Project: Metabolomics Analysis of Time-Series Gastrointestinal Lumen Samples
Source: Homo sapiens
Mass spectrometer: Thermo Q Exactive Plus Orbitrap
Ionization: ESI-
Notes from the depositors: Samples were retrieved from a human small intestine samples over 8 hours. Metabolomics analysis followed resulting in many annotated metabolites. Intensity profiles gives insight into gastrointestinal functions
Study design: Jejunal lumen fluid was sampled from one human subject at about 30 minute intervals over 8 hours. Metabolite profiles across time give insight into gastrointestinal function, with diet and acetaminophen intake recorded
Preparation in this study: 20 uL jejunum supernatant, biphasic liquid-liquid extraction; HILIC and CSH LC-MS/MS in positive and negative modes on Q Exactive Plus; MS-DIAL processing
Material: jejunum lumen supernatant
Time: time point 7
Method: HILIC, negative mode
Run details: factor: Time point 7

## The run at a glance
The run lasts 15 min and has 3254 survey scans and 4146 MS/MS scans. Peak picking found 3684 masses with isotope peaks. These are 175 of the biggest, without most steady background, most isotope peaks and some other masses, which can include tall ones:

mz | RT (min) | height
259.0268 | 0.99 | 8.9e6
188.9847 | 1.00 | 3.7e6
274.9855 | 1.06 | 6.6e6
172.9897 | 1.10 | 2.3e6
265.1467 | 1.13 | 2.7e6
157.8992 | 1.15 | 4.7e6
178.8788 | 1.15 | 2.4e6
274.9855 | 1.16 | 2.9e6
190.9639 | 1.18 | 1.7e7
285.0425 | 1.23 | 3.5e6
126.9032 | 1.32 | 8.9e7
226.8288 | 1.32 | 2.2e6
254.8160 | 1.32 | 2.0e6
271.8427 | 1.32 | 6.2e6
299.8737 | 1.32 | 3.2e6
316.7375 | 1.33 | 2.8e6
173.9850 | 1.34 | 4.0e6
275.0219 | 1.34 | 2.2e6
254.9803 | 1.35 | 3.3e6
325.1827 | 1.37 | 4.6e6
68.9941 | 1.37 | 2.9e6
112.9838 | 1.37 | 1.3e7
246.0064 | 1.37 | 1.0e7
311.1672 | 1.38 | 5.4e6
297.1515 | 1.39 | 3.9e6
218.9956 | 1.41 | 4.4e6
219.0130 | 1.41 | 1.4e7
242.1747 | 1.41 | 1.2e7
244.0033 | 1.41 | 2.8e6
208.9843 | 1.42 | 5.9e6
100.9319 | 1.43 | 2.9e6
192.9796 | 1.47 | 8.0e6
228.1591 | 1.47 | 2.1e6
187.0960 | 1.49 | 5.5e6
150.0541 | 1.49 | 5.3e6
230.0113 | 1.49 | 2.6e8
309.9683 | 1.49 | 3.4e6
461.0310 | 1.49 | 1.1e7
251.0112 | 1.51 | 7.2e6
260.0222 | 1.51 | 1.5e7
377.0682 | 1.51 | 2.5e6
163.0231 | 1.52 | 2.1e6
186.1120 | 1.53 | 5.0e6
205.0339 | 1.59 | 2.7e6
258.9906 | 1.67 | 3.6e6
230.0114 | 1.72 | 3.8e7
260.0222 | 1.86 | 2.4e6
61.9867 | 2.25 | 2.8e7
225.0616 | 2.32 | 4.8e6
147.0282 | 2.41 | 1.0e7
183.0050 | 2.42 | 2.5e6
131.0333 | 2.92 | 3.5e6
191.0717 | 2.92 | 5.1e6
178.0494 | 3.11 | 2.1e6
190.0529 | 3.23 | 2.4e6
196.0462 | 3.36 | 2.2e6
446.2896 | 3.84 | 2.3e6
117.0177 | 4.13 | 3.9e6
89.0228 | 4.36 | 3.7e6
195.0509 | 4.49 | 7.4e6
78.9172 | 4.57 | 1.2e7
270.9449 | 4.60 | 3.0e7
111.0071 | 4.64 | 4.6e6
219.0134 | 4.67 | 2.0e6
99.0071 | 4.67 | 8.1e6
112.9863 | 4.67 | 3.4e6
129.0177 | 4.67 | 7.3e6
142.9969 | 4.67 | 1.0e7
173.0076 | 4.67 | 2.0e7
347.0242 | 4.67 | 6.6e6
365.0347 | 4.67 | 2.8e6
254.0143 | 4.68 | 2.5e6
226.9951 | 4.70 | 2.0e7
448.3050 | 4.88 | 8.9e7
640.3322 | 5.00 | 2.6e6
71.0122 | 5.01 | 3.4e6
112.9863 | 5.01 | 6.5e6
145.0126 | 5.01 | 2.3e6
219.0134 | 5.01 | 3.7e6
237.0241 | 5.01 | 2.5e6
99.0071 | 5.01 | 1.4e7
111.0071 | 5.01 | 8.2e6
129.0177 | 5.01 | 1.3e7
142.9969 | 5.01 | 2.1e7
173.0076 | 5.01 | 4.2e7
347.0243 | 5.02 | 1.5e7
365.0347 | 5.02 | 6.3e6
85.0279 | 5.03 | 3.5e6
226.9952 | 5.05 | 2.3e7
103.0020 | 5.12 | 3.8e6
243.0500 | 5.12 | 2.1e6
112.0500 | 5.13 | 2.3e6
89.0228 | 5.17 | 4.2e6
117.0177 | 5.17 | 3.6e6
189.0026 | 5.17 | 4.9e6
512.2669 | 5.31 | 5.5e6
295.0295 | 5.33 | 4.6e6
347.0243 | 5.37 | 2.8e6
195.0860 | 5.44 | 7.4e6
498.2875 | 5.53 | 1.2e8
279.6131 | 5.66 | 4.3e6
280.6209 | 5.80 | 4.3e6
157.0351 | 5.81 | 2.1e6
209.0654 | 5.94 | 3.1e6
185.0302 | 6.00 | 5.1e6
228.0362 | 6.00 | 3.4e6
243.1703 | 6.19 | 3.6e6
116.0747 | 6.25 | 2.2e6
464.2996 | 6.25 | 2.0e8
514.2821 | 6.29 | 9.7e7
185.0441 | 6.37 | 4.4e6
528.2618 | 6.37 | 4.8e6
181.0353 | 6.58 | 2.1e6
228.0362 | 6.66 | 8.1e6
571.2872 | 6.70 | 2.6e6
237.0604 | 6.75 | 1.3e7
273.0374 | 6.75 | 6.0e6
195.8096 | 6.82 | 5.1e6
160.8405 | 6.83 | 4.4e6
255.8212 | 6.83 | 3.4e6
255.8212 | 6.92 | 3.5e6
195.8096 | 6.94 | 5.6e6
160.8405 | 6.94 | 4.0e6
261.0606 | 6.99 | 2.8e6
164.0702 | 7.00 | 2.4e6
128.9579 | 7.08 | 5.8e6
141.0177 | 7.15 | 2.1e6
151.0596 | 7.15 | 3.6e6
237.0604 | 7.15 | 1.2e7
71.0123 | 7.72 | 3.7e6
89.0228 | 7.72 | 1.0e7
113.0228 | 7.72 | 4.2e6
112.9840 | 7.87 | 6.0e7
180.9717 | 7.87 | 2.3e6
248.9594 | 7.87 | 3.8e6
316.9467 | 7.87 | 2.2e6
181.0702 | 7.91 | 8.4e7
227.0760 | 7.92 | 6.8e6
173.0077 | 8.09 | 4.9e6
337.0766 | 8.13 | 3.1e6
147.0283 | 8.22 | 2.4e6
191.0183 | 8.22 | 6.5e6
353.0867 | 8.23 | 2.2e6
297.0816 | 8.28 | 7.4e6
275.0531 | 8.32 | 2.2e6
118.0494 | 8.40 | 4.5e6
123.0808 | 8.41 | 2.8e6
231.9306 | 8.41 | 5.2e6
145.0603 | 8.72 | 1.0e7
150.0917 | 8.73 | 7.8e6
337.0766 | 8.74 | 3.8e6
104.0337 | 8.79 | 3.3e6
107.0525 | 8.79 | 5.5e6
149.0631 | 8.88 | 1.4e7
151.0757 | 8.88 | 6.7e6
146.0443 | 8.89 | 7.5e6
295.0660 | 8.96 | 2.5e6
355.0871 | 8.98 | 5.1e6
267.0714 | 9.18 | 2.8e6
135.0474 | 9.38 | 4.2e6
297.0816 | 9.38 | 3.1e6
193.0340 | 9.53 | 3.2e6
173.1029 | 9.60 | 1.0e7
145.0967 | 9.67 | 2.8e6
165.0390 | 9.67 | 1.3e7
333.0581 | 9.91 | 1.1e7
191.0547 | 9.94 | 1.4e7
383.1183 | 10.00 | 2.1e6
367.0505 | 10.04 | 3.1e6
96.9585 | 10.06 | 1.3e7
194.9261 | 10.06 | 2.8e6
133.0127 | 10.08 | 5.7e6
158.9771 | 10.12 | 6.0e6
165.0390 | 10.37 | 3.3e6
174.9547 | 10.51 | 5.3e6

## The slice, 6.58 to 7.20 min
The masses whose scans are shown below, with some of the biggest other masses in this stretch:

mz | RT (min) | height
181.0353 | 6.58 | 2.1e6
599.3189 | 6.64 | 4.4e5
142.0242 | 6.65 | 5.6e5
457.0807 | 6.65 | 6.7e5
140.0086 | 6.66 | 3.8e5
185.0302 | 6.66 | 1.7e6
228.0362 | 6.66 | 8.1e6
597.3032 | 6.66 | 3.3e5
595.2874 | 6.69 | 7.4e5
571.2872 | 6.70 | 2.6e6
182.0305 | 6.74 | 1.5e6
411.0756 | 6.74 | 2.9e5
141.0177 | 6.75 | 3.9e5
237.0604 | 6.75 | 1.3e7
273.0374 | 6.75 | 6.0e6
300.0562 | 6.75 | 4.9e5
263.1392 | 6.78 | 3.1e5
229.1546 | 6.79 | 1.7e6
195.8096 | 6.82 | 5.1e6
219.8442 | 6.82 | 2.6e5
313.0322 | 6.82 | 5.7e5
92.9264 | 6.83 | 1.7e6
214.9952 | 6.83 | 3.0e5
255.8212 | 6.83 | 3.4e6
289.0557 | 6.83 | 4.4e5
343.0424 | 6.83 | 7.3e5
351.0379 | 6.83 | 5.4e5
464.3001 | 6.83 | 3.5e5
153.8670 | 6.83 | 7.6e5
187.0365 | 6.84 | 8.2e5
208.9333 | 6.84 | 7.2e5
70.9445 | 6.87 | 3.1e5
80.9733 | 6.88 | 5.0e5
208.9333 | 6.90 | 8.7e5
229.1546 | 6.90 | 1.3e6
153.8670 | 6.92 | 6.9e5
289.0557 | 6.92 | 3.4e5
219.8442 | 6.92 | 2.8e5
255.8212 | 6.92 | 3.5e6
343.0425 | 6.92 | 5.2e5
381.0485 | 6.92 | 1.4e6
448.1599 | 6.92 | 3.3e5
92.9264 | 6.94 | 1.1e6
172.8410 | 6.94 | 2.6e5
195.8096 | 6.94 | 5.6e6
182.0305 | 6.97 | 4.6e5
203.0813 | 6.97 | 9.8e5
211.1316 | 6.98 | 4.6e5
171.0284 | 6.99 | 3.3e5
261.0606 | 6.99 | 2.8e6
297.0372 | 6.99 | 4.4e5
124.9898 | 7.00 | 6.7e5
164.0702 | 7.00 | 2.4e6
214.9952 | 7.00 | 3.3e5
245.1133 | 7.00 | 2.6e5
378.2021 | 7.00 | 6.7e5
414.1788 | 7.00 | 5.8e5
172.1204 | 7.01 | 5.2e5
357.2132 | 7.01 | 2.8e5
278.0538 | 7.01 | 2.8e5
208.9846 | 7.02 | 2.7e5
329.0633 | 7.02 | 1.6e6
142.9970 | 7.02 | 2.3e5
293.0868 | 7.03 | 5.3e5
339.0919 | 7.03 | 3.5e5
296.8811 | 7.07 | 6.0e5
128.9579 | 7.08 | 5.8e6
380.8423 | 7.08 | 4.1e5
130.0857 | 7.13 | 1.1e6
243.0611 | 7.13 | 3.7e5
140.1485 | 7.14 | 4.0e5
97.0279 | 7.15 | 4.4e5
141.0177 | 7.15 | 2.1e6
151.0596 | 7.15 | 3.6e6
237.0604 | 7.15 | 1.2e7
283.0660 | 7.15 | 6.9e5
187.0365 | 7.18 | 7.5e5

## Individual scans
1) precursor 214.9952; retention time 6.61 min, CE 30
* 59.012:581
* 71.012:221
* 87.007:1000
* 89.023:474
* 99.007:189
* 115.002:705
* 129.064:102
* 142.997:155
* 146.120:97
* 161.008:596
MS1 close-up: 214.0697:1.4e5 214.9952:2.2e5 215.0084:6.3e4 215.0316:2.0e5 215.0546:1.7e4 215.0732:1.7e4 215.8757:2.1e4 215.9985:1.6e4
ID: Formula candidates: C5H8ClO7-, score 0.22. By mass alone: 115.002 C4H3O4-, 89.023 C3H5O3-, 87.007 C3H3O3-, 71.012 C3H3O2-, 59.012 C2H3O2-. The spectrum may be mixed.

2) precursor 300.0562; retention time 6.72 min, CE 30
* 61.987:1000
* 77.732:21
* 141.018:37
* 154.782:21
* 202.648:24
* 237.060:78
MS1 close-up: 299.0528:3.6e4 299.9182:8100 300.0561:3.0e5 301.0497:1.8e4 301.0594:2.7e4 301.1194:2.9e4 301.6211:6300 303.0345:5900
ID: Likely inorganic or metal-containing ion. Estimated probability 0.80.

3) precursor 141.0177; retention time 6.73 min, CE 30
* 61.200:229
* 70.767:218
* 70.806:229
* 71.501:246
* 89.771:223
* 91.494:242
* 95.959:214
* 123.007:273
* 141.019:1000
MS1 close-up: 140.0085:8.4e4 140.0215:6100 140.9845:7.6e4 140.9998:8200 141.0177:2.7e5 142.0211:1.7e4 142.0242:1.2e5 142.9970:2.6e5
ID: Ion formula probably C6H5O4-. Another ion of the same compound would help confirm this. Much of the strong signal is not assigned to this ion.

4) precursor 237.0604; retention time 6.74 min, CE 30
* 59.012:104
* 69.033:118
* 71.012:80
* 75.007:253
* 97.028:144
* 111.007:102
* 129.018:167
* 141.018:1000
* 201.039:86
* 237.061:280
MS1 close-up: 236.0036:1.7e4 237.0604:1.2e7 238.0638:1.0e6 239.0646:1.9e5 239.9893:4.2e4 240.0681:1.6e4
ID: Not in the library, but it fragments like Glucoheptonic acid (O=C(O)C(O)C(O)C(O)C(O)C(O)CO) offset by +12.0000 = +C. 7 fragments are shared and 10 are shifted. Formula C8H14O8, [M-H]-. The formula is firmer than the structure.
Peak assignments:
59.012 C2H3O2-
69.033 C4H5O-
71.012 C3H3O2-
75.007 C2H3O3-
97.028 C5H5O2-
111.007 C5H3O3-
129.018 C5H5O4-
141.018 C6H5O4-
201.039 C8H9O6-
237.061 C8H13O8- precursor

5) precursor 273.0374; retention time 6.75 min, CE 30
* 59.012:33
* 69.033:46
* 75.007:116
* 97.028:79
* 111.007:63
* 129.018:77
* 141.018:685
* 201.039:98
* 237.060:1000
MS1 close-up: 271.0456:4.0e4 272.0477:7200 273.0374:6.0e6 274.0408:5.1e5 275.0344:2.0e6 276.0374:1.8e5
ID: Comes out with scan 4, and the two masses fit one molecule, C8H14O8, as [M-H]- there and [M+Cl]- here. So this ion is probably C8H14ClO8-.
Peak assignments:
69.033 C4H5O-
75.007 C2H3O3-
97.028 C5H5O2-
111.007 C5H3O3-
129.018 C5H5O4-
141.018 C6H5O4-
201.039 C8H9O6-
237.060 C8H13O8-
Structure candidates for C8H14O8 [M+Cl]-, most likely first:
3,4,5-trihydroxy-6-(1,2,3-trihydroxypropyl)oxan-2-one, O=C1OC(C(O)C(O)CO)C(O)C(O)C1O, p=9%
O=C1OC(C(O)C(O)C(O)CO)C(O)C1O, p=9%
O=C(O)C(=O)CC(O)C(O)C(O)C(O)CO, p=5%
1,2,3,6,7,8-hexahydroxyoctane-4,5-dione, O=C(C(=O)C(O)C(O)CO)C(O)C(O)CO, p=5%
3-Deoxy-manno-oct-2-ulosonic acid, O=C(O)C1(O)CC(O)C(O)C(C(O)CO)O1, p=5%
none of these, p=67%

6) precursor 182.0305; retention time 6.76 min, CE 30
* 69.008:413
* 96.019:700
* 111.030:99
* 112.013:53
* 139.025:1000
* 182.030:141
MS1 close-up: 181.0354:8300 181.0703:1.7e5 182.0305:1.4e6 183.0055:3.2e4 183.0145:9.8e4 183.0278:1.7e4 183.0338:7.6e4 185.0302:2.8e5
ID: The ion is C5H4N5O3-. Estimated probability 1.00.
Peak assignments:
69.008 C2HN2O-
96.019 C3H2N3O-
112.013 C3H2N3O2-
139.025 C4H3N4O2-
182.030 C5H4N5O3- precursor

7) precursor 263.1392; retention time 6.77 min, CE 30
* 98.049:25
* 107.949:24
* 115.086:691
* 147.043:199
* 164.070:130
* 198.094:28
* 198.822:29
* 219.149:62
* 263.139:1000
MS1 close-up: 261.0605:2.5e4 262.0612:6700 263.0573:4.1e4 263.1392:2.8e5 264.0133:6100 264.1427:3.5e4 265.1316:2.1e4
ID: The ion is C14H19N2O3-. Estimated probability 1.00. Likely class: Carboxylic acids and derivatives.
Peak assignments:
115.086 C5H11N2O-
147.043 C9H7O2-
164.070 C9H10NO2-
219.149 C13H19N2O-
263.139 C14H19N2O3- precursor

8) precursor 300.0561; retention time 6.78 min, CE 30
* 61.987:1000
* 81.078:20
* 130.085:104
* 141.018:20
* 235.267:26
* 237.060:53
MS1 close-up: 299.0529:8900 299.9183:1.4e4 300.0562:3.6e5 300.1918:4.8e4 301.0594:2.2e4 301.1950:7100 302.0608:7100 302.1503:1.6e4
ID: Appears at about the same time as scan 4, and together they fit one molecule, C8H14O8, as [M-H]- there and [M+NO3]- here. Going by this scan only: Likely inorganic or metal-containing ion. Estimated probability 0.80.

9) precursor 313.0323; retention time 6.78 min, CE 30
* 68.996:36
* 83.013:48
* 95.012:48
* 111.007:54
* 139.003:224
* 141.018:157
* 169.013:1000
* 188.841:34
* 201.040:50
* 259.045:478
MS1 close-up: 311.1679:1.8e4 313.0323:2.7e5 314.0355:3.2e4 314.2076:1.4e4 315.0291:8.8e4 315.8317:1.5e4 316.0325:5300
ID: Formula candidates: C10H14ClO9-, score 0.22; C9H15ClN2O6P-, score 0.11.

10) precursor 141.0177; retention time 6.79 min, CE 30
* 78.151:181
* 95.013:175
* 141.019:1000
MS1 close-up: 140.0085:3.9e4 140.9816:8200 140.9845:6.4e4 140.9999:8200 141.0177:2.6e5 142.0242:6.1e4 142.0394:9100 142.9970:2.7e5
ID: Ion formula probably C6H5O4-. Another ion of the same compound would help confirm this.

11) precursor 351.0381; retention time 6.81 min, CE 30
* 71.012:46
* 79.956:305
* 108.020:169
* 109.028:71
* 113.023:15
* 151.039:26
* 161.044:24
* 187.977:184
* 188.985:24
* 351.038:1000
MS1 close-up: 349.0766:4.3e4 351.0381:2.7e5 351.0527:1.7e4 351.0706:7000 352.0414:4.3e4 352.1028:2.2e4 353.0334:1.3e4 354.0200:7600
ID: Likely formula C12H16O10S ([M-H]-, ion C12H15O10S-). Estimated probability 0.99.
Peak assignments:
71.012 C3H3O2-
109.028 C6H5O2-
113.023 C5H5O3-
151.039 C8H7O3-
161.044 C6H9O5-
188.985 C6H5O5S-
351.038 C12H15O10S- precursor
Structure candidates for C12H16O10S [M-H]-, most likely first:
O=S(=O)(O)Oc1ccc(OC2OC(CO)C(O)C(O)C2O)cc1 (in silico), p=18%
none of these, p=82%

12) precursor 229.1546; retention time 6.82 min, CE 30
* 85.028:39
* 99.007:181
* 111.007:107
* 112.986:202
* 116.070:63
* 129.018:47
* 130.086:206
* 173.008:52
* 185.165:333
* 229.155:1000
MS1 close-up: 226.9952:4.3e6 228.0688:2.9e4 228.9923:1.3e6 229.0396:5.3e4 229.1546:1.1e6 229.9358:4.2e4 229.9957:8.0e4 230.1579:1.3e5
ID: Likely formula C11H22N2O3 ([M-H]-, ion C11H21N2O3-). Estimated probability 0.98. Likely class: Carboxylic acids and derivatives.
Peak assignments:
85.028 C4H5O2-
99.007 C4H3O3-
111.007 C5H3O3-
116.070 C5H10NO2-
130.086 C6H12NO2-
185.165 C10H21N2O-
229.155 C11H21N2O3- precursor
Structure candidates for C11H22N2O3 [M-H]-, most likely first:
Leucylvaline, CC(C)CC(N)C(=O)NC(C(=O)O)C(C)C, p=16%
H-Ile-Val-OH, CCC(C)C(N)C(=O)NC(C(=O)O)C(C)C, p=5%
none of these, p=79%

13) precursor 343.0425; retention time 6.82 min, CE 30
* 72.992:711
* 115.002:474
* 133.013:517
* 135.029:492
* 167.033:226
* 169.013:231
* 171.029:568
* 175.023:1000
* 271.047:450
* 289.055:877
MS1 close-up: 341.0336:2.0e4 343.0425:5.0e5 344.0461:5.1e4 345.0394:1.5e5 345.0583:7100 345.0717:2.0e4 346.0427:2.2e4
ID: Formula candidates: C12H12ClN4O6-, score 0.17. By mass alone: 115.002 C4H3O4-, 72.992 C2HO3-.

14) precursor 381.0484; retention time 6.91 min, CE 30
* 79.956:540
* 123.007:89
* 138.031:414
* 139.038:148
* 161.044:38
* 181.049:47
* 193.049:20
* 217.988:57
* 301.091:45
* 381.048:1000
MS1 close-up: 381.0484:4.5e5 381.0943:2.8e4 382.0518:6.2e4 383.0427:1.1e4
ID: Likely formula C13H18O11S ([M-H]-, ion C13H17O11S-). Estimated probability 0.99. Likely class: Organic sulfuric acids and derivatives.
Peak assignments:
139.038 C7H7O3-
161.044 C6H9O5-
181.049 C9H9O4-
301.091 C13H17O8-
381.048 C13H17O11S- precursor
Structure candidates for C13H18O11S [M-H]-, most likely first:
COc1cc(OC2OC(CO)C(O)C(O)C2O)ccc1OS(=O)(=O)O (in silico), p=13%
none of these, p=87%

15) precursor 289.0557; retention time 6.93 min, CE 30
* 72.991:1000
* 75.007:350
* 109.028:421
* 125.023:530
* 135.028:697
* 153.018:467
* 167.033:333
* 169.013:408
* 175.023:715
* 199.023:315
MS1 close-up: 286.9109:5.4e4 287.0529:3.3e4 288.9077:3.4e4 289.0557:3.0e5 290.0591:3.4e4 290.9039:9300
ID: Ion formula probably C11H13O9-. Estimated probability 0.59.
Peak assignments:
72.991 C2HO3-
75.007 C2H3O3-
109.028 C6H5O2-
125.023 C6H5O3-
135.028 C4H7O5-
153.018 C7H5O4-
167.033 C8H7O4-
169.013 C7H5O5-
175.023 C6H7O6-
199.023 C8H7O6-

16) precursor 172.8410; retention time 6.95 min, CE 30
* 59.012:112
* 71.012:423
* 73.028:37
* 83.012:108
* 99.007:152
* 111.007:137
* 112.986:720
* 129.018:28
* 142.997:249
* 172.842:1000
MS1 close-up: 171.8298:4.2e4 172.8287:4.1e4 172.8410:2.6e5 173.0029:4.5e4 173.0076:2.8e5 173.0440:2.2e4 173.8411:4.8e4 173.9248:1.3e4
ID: Unknown. The spectrum may be mixed.

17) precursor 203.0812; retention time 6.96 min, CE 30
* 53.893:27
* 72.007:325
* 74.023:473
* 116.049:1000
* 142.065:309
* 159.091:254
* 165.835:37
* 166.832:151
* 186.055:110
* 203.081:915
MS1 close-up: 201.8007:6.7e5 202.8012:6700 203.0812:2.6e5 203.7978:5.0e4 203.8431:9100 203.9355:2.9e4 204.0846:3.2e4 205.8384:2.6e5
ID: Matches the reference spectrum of Tryptophan. Formula C11H12N2O2, ion [M-H]-, structure NC(Cc1c[nH]c2ccccc12)C(=O)O. Belongs to Organoheterocyclic compounds / Indoles and derivatives.
Peak assignments:
72.007 C2H2NO2-
74.023 C2H4NO2- glycinate
116.049 C8H6N-
142.065 C10H8N-
159.091 C10H11N2-
186.055 C11H8NO2-
203.081 C11H11N2O2- precursor

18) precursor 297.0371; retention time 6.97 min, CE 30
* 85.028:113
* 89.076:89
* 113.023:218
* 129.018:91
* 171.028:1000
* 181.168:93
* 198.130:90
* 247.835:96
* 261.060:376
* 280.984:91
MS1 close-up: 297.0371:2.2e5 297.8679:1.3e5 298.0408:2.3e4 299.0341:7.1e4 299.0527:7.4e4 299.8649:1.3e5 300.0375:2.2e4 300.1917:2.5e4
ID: Likely formula C10H14O8 ([M+Cl]-, ion C10H14ClO8-). Another ion of the same compound would help confirm this. Estimated probability 0.84.
Peak assignments:
85.028 C4H5O2-
113.023 C5H5O3-
129.018 C5H5O4-
171.028 C7H7O5-
261.060 C10H13O8-

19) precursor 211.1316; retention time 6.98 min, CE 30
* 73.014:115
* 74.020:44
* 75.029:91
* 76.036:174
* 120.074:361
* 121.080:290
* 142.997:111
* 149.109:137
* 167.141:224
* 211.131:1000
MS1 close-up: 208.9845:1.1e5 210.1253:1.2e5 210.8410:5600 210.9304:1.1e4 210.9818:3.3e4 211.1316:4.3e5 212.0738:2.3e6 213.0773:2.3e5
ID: Mass differences fit CO2 to 167.141.

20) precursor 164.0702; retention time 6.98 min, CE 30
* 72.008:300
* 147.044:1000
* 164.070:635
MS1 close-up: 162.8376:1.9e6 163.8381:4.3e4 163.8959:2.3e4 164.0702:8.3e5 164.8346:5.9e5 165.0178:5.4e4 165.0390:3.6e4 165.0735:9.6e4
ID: Phenylalanine, NC(Cc1ccccc1)C(=O)O; C9H11NO2, [M-H]-. No standard was run. Estimated probability 0.97. Likely class: Carboxylic acids and derivatives.
Peak assignments:
72.008 C2H2NO2-
147.044 C9H7O2-
164.070 C9H10NO2- precursor
Structure candidates for C9H11NO2 [M-H]-, most likely first:
Phenylalanine, NC(Cc1ccccc1)C(=O)O, p=97%
none of these, p=3%

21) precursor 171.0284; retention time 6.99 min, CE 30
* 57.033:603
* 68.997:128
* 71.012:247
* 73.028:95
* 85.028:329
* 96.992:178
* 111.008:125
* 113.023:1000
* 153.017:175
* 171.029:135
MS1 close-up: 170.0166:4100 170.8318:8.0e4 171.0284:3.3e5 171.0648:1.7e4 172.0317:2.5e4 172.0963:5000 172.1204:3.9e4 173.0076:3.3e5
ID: Comes out with scan 18, whose fragments include this mass, so it may be a piece formed before the scan. Going by this scan only: The ion is C7H7O5-. Estimated probability 1.00.
Peak assignments:
57.033 C3H5O-
68.997 C3HO2-
71.012 C3H3O2-
73.028 C3H5O2-
85.028 C4H5O2-
96.992 C4HO3-
111.008 C5H3O3-
113.023 C5H5O3-
153.017 C7H5O4-
171.029 C7H7O5- precursor

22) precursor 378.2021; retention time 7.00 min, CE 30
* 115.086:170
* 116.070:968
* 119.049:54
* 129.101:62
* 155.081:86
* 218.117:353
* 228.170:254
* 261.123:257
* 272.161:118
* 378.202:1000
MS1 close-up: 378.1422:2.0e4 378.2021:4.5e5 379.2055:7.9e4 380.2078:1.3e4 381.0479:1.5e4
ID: The ion is C19H28N3O5-. Estimated probability 1.00.
Peak assignments:
115.086 C5H11N2O-
116.070 C5H10NO2-
119.049 C8H7O-
129.101 C6H13N2O-
155.081 C7H11N2O2-
218.117 C13H16NO2-
228.170 C11H22N3O2-
261.123 C14H17N2O3-
378.202 C19H28N3O5- precursor

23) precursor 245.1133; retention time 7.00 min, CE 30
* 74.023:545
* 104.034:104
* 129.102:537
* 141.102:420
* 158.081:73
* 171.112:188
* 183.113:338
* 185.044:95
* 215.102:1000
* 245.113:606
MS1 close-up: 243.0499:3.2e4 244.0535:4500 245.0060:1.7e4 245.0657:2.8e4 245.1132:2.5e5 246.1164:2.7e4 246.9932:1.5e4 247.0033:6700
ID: Likely formula C10H18N2O5 ([M-H]-, ion C10H17N2O5-). Estimated probability 0.99. Likely class: Carboxylic acids and derivatives.
Peak assignments:
74.023 C2H4NO2-
104.034 C3H6NO3-
129.102 C6H13N2O-
141.102 C7H13N2O-
158.081 C7H12NO3-
171.112 C8H15N2O2-
183.113 C9H15N2O2-
185.044 C8H9O5-
215.102 C9H15N2O4-
245.113 C10H17N2O5- precursor
Structure candidates for C10H18N2O5 [M-H]-, most likely first:
CC(=O)NC(C(=O)NC(CO)C(=O)O)C(C)C (in silico), p=18%
none of these, p=82%

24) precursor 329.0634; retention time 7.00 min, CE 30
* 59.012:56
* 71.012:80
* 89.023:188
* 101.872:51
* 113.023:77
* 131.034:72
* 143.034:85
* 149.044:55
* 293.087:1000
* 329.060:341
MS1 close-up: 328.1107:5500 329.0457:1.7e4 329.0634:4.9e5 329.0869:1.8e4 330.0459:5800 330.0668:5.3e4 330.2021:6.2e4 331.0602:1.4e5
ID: Ion formula probably C11H18ClO9-. Another ion of the same compound would help confirm this. Estimated probability 0.74.
Peak assignments:
59.012 C2H3O2-
71.012 C3H3O2-
89.023 C3H5O3-
113.023 C5H5O3-
131.034 C5H7O4-
143.034 C6H7O4-
149.044 C5H9O5-
293.087 C11H17O9-
329.060 C11H18ClO9- precursor

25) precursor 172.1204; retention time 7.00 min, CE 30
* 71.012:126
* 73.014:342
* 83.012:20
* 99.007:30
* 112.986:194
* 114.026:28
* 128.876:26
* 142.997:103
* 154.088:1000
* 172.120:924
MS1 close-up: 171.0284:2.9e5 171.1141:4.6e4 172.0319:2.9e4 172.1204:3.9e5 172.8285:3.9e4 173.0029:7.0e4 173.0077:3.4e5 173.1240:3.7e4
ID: No annotation.

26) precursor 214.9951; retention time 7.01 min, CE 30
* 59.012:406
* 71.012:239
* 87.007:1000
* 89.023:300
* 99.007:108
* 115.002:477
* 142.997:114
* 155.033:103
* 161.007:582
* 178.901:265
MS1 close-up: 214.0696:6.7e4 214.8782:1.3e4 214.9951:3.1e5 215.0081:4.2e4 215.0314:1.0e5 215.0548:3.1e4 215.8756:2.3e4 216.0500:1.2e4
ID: Formula candidates: C5H8ClO7-, score 0.28. By mass alone: 115.002 C4H3O4-, 89.023 C3H5O3-, 87.007 C3H3O3-, 71.012 C3H3O2-, 59.012 C2H3O2-.

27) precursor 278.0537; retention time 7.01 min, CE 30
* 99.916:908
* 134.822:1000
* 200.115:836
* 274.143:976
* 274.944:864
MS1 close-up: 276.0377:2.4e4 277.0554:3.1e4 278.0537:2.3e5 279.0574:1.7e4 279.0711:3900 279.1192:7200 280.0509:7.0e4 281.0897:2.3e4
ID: Ion formula probably C8H13N3O6P-. Much of the strong signal is not assigned to this ion.

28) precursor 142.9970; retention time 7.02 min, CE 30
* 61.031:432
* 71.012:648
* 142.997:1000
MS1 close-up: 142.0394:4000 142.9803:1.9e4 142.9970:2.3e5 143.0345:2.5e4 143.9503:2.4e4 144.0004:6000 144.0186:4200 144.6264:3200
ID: Ion formula probably C5H3O5-. A better scan would help confirm this. Estimated probability 0.88.
Peak assignments:
71.012 C3H3O2-
142.997 C5H3O5- precursor

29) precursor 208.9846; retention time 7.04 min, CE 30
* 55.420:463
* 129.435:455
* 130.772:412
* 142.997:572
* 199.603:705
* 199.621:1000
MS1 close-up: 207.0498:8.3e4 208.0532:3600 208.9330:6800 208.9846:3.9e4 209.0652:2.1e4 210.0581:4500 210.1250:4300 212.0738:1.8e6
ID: The ion is C6H6ClO6-. Another ion of the same compound would help confirm this. Much of the strong signal is not assigned to this ion.

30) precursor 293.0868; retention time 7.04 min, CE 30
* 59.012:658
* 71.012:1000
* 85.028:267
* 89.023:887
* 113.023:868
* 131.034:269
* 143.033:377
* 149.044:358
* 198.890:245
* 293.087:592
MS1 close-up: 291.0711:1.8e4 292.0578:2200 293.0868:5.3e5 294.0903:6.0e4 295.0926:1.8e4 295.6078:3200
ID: Comes out with scan 24, and the two masses fit one molecule, C11H18O9, as [M+Cl]- there and [M-H]- here. That would make the ion C11H17O9-.
Peak assignments:
59.012 C2H3O2-
71.012 C3H3O2-
85.028 C4H5O2-
89.023 C3H5O3-
113.023 C5H5O3-
131.034 C5H7O4-
143.033 C6H7O4-
149.044 C5H9O5-
293.087 C11H17O9- precursor

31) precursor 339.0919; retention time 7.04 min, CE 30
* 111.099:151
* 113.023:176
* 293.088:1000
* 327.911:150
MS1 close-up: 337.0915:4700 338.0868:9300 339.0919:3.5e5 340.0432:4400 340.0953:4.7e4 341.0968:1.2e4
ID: Comes out with scan 24, and the two masses fit one molecule, C11H18O9, as [M+Cl]- there and [M+HCOO]- here. So this ion is probably C12H19O11-.
Peak assignments:
113.023 C5H5O3-
293.088 C11H17O9-

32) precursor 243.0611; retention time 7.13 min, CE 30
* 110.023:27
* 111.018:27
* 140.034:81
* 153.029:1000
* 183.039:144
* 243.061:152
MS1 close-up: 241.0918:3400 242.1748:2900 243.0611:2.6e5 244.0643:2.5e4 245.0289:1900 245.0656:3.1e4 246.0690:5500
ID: Level 2: Pseudouridine | C9H12N2O6 | [M-H]- | OCC1OC(c2cnc(O)nc2O)C(O)C1O. Compound class: Nucleoside and nucleotide analogues.
Peak assignments:
110.023 C5H4NO2-
111.018 C4H3N2O2-
140.034 C6H6NO3-
153.029 C6H5N2O3-
183.039 C7H7N2O4-
243.061 C9H11N2O6- precursor

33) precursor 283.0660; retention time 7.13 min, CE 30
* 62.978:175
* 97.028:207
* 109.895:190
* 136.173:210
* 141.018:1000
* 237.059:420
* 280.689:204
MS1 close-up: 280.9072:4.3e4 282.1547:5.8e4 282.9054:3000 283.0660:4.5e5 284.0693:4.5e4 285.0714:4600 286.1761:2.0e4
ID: The ion is C9H15O10-. Another ion of the same compound would help confirm this. Estimated probability 0.98.
Peak assignments:
97.028 C5H5O2-
141.018 C6H5O4-
237.059 C8H13O8-

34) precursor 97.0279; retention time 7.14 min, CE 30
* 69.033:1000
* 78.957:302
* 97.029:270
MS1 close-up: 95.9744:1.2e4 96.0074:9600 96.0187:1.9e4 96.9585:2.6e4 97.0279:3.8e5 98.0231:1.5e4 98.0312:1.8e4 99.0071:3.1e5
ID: Elutes with scan 33, whose fragments include this mass, so it may be a piece formed before the scan. From this scan alone: Likely formula C5H6O2 ([M-H]-, ion C5H5O2-). Estimated probability 0.82.
Peak assignments:
69.033 C4H5O-
97.029 C5H5O2- precursor

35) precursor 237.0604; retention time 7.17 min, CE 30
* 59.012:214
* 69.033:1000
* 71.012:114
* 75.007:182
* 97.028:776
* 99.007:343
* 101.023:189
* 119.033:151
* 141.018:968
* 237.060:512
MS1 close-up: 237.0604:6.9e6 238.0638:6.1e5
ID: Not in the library, but it fragments like Glucoheptonic acid (O=C(O)C(O)C(O)C(O)C(O)C(O)CO) offset by +12.0000 = +C. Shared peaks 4, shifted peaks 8. Likely C8H14O8, observed as [M-H]-. Treat the relationship as a lead only.
Peak assignments:
59.012 C2H3O2-
69.033 C4H5O-
71.012 C3H3O2-
75.007 C2H3O3-
97.028 C5H5O2-
99.007 C4H3O3-
101.023 C4H5O3-
119.033 C4H7O4-
141.018 C6H5O4-
237.060 C8H13O8- precursor

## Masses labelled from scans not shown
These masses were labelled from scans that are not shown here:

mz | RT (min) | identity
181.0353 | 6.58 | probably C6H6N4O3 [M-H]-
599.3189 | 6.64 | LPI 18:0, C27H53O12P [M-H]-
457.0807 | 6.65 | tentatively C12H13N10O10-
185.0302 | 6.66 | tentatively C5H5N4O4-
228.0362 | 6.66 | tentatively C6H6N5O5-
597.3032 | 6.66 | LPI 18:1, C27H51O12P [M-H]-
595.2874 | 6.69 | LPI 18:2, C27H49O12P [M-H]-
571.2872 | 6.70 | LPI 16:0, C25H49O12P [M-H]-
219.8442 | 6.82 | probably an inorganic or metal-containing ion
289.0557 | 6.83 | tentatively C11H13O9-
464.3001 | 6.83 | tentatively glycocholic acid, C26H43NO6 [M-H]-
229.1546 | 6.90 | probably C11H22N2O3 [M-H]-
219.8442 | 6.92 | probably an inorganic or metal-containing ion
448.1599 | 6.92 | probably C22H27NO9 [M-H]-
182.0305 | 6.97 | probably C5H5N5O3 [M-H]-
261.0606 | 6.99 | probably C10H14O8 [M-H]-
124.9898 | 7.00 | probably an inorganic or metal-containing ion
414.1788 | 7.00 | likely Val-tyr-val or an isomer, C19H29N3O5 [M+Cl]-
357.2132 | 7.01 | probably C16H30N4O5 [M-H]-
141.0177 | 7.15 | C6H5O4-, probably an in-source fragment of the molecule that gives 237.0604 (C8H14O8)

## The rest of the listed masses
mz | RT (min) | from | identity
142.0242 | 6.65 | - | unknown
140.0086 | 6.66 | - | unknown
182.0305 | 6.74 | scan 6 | C5H4N5O3-
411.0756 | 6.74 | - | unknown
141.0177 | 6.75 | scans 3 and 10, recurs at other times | tentatively C6H5O4- (the spectrum may be mixed) (perhaps background, or a peak's tail)
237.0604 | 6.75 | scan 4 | probably C8H14O8 [M-H]-
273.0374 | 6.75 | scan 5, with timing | probably [M+Cl]- of the molecule that gives 237.0604 (C8H14O8)
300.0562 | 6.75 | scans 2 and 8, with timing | probably [M+NO3]- of the molecule that gives 237.0604 (C8H14O8)
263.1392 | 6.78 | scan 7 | C14H19N2O3-
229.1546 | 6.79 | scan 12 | probably C11H22N2O3 [M-H]-
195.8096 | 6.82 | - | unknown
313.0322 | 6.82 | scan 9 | unknown
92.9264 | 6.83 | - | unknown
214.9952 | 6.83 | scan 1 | unknown
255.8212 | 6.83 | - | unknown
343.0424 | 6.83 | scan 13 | unknown
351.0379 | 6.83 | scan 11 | probably C12H16O10S [M-H]-
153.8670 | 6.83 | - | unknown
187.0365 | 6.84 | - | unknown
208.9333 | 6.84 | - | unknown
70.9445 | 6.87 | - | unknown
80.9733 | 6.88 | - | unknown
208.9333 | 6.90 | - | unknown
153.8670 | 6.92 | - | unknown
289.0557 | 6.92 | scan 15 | tentatively C11H13O9-
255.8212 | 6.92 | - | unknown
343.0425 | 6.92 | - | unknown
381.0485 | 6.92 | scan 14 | probably C13H18O11S [M-H]-
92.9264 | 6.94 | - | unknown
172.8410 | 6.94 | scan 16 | unknown
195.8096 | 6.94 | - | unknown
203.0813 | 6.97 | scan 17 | putatively Tryptophan, C11H12N2O2 [M-H]-
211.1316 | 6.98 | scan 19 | unknown
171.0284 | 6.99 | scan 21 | C7H7O5-
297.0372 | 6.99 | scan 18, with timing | probably [M+Cl]- of the molecule that gives 261.0606 (C10H14O8)
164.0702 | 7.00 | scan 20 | Phenylalanine, C9H11NO2 [M-H]-
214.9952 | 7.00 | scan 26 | unknown
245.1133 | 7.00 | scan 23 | probably C10H18N2O5 [M-H]-
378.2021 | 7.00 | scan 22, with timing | probably [M-H]- of the molecule that gives 414.1788 (likely Val-tyr-val or an isomer)
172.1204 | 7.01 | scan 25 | unknown
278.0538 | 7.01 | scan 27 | tentatively C8H13N3O6P- (the spectrum may be mixed)
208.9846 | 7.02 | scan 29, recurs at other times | probably C6H6ClO6- (the spectrum may be mixed) (perhaps background, or a peak's tail)
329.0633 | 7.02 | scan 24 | tentatively C11H18ClO9-, which with 293.0868 and 339.0919 fits [M+Cl]- of C11H18O9
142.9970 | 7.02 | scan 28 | tentatively C5H3O5-
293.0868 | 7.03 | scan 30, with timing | probably [M-H]- of the molecule that gives 329.0633 (tentatively C11H18O9)
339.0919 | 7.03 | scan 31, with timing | probably [M+HCOO]- of the molecule that gives 329.0633 (tentatively C11H18O9)
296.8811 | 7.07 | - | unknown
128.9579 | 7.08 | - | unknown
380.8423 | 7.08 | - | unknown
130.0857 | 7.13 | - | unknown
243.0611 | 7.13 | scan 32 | putatively Pseudouridine, C9H12N2O6 [M-H]-
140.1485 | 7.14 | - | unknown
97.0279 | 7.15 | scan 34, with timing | C5H5O2-, probably an in-source fragment of the molecule that gives 237.0604 (C8H14O8)
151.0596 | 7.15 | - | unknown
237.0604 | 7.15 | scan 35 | probably C8H14O8 [M-H]-
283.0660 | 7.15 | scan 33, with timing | probably [M+HCOO]- of the molecule that gives 237.0604 (C8H14O8)
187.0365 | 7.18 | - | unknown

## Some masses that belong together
- At 6.75 min, 3 masses probably come from one molecule, C8H14O8: 237.0604 [M-H]-, 273.0374 [M+Cl]- and 300.0562 [M+NO3]-.
- At 6.99 min, 2 masses probably come from one molecule, C10H14O8: 261.0606 [M-H]- and 297.0372 [M+Cl]-.
- At 7.00 min, 2 masses probably come from one molecule, likely Val-tyr-val or an isomer (C19H29N3O5): 414.1788 [M+Cl]- and 378.2021 [M-H]-.
- At 7.02 min, 3 masses probably come from one molecule, C11H18O9: 329.0633 [M+Cl]-, 293.0868 [M-H]- and 339.0919 [M+HCOO]-.
- At 7.15 min, 4 masses probably come from one molecule, C8H14O8: 237.0604 [M-H]-, 283.0660 [M+HCOO]-, 97.0279 fragment and 141.0177 fragment.